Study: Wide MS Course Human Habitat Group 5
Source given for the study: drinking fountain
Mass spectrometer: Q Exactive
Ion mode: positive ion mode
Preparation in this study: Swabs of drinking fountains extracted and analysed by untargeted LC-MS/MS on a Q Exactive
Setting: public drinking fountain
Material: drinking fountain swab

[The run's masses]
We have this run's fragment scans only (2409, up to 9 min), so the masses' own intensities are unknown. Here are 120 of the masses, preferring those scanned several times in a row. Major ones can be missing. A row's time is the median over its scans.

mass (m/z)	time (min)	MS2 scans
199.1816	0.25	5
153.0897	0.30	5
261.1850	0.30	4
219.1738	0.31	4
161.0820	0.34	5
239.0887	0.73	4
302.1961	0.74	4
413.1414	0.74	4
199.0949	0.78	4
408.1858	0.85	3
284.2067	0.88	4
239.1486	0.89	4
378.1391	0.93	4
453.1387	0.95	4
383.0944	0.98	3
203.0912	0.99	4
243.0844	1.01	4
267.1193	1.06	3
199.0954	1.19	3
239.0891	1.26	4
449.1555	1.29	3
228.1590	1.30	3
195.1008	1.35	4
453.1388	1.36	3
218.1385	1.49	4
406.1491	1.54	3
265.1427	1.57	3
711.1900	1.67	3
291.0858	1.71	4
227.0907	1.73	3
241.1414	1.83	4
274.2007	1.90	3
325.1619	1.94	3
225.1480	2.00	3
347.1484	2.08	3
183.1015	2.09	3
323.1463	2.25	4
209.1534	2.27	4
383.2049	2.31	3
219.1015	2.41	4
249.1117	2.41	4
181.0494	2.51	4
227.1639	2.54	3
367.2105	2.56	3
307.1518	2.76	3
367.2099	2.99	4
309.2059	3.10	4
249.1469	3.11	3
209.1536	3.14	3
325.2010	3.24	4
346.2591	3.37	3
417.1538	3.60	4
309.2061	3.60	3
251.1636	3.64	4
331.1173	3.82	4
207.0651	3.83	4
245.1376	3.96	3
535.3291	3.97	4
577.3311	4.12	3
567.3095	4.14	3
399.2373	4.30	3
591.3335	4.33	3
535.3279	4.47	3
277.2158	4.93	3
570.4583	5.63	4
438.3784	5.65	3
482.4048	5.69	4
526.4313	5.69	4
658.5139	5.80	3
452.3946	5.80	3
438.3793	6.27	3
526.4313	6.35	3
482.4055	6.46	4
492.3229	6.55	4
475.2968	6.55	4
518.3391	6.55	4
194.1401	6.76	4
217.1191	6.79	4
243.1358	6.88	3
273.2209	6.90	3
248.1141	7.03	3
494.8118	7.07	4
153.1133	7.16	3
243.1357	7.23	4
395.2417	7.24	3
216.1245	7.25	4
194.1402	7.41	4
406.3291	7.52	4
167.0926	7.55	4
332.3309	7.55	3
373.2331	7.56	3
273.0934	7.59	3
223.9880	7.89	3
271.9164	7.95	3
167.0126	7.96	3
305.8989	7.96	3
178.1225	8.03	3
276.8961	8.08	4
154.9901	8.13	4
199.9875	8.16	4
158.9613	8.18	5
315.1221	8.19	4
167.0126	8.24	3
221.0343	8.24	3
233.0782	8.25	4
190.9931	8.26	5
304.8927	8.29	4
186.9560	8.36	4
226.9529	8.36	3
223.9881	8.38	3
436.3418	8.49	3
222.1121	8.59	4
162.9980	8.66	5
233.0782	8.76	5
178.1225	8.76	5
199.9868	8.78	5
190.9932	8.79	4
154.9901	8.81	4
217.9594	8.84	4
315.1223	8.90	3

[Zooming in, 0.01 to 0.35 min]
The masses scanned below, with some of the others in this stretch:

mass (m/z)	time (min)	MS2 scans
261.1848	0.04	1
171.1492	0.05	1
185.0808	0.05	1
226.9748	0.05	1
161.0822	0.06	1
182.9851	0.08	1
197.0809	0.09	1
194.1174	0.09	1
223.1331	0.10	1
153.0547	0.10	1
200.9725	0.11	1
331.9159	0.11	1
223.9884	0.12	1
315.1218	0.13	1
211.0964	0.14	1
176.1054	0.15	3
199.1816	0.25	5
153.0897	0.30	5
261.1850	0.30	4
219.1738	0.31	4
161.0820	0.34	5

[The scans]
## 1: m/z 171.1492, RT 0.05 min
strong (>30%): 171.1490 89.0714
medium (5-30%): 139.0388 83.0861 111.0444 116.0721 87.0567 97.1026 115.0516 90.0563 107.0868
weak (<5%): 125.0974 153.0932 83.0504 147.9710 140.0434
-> C9H19N2O+; most likely C9H18N2O as [M+H]+. No structure assigned. Confidence 0.88.
Structure candidates for C9H18N2O [M+H]+, most likely first:
3-Cyclohexyl-1,1-dimethylurea, CN(C)C(=O)NC1CCCCC1 0.24
1-Cyclohexyl-3-ethylurea, CCNC(=O)NC1CCCCC1 0.05
something else 0.71
Peak formulas, by exact mass:
83.0861 C6H11+ (loss of C3H8N2O)
89.0714 C3H9N2O+ (loss of C6H10)
171.1490 C9H19N2O+ precursor

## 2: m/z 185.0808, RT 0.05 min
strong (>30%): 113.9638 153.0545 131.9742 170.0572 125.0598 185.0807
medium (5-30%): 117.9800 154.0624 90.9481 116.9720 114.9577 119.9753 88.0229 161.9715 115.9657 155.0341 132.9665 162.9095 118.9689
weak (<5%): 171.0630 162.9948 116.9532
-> C9H13O4+; most likely C9H12O4 as [M+H]+. No structure assigned. Much of the strong signal is not assigned to this ion.

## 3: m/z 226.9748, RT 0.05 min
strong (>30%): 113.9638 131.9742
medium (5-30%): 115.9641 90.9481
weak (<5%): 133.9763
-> Reads as inorganic or metal-containing ion. Confidence 0.80.

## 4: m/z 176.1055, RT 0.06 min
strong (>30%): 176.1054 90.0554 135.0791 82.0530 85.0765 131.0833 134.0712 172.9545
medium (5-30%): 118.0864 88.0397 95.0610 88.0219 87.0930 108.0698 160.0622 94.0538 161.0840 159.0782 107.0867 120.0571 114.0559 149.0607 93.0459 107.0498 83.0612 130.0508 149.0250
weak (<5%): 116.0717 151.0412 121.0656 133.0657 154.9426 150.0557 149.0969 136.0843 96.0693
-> Precursor loses CH3NO to 131.0833. Small ions: 134.0712 C7H8N3+. No confident formula. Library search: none.

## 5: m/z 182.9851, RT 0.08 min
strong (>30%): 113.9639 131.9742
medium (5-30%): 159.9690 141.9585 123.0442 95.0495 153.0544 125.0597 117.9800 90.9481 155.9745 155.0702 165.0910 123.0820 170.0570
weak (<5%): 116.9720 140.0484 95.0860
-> Reads as iron adduct ion (FeC5H7N2O2+). This scan alone may not settle the call. Confidence 0.76.

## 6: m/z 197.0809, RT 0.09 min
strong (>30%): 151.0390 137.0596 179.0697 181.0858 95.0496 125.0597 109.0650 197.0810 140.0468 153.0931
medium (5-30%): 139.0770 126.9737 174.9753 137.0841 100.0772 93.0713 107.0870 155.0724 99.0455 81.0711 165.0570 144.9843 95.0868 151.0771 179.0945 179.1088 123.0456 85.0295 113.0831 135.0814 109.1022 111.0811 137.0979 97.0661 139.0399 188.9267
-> [M+H]+ of C10H12O4; best candidate, uncertain: Cantharidin, CC12C(=O)OC(=O)C1(C)C1CCC2O1.

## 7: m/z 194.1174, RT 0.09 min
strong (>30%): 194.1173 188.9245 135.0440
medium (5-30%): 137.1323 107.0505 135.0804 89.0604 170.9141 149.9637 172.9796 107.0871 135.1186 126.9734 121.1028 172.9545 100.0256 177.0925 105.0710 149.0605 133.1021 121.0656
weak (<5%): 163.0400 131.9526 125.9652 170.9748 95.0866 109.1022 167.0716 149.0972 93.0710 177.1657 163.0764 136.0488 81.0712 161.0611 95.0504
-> Ion formula C11H16NO2+; adduct and structure open.

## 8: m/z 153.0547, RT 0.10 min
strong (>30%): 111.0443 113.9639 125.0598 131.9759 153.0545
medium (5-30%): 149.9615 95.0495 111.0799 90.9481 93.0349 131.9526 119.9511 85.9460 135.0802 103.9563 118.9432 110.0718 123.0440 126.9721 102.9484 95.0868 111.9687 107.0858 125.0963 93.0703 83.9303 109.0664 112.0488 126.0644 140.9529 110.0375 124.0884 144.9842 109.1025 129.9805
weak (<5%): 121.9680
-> [M+H]+ of C8H8O3; a weak lead is Vanillin, COc1cc(C=O)ccc1O or something close to it.

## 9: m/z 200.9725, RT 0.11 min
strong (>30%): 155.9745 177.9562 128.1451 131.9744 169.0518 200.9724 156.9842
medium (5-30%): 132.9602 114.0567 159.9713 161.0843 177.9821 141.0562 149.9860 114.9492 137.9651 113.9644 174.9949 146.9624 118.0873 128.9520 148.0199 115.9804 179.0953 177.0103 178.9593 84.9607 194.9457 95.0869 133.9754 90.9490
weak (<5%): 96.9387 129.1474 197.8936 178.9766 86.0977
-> Reads as inorganic or metal-containing ion. Confidence 0.80.

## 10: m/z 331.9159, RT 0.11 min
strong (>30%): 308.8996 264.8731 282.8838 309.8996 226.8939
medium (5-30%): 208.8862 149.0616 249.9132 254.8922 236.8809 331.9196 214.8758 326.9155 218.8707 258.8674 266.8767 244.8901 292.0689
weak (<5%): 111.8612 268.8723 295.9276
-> Reads as inorganic or metal-containing ion. Confidence 0.80.

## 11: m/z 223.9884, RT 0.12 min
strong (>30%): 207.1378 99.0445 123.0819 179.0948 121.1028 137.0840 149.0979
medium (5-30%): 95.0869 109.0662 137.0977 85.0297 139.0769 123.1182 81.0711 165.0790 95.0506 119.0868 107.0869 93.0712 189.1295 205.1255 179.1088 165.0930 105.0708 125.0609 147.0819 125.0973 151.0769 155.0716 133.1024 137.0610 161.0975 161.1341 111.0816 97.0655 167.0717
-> Reads as inorganic or metal-containing ion. This scan alone may not settle the call. Confidence 0.78.

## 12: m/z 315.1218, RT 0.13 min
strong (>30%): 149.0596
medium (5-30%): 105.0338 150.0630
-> [M+H]+ of C18H18O5; probably Diethylene glycol dibenzoate, O=C(OCCOCCOC(=O)c1ccccc1)c1ccccc1 or a near isomer. Confidence 0.89.
Structure candidates for C18H18O5 [M+H]+, most likely first:
Diethylene glycol dibenzoate, O=C(OCCOCCOC(=O)c1ccccc1)c1ccccc1 0.42
something else 0.58
Peak formulas, by exact mass:
105.0338 C7H5O+
149.0596 C9H9O2+

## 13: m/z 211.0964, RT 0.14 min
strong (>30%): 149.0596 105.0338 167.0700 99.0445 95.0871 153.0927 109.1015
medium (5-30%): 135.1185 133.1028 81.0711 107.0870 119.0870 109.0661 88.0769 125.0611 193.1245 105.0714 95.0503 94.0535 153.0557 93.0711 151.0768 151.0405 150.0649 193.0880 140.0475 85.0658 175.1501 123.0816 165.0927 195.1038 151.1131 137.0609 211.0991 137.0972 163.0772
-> Ion formula C11H15O4+; adduct and structure open. This scan alone may not settle the call.

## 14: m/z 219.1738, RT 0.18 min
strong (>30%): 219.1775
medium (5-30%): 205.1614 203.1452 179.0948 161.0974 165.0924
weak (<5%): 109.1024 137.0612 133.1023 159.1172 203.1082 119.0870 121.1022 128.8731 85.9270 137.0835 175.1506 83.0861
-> Small ions: 159.1172 C12H15+, 83.0861 C6H11+. No confident formula. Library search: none.

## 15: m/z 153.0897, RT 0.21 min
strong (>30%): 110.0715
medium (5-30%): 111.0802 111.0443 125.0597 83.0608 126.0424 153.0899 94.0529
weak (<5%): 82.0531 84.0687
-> C9H13O2+; most likely C9H12O2 as [M+H]+. No structure assigned.

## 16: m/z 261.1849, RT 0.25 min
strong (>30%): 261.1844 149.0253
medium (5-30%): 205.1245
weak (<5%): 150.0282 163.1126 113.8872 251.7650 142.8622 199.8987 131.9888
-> Tentative composition C17H25O2+. This scan alone may not settle the call.

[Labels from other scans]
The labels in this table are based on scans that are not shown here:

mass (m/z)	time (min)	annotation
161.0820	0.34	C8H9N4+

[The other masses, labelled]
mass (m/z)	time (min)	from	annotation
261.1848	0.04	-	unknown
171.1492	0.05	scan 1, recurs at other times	probably C9H18N2O [M+H]+ (perhaps background, or a peak's tail)
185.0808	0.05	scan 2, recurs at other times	probably C9H12O4 [M+H]+ (the spectrum may be mixed) (perhaps background, or a peak's tail)
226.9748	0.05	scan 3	probably an inorganic or metal-containing ion
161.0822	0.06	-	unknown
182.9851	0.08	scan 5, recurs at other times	probably an iron adduct ion (perhaps background, or a peak's tail)
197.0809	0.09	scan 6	tentatively Cantharidin, C10H12O4 [M+H]+
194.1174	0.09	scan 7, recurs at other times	probably C11H16NO2+ (perhaps background, or a peak's tail)
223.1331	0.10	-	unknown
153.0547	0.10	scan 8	tentatively Vanillin or an isomer, C8H8O3 [M+H]+
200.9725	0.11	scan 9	probably an inorganic or metal-containing ion
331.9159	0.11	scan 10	probably an inorganic or metal-containing ion
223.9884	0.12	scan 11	probably an inorganic or metal-containing ion
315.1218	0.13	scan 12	likely Diethylene glycol dibenzoate or an isomer, C18H18O5 [M+H]+, usually a lab contaminant
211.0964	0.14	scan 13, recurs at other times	probably C11H15O4+ (perhaps background, or a peak's tail)
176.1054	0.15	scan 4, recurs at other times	unknown (perhaps background, or a peak's tail)
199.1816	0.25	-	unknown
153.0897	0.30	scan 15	probably C9H12O2 [M+H]+
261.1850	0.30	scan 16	tentatively C17H25O2+
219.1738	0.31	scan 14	unknown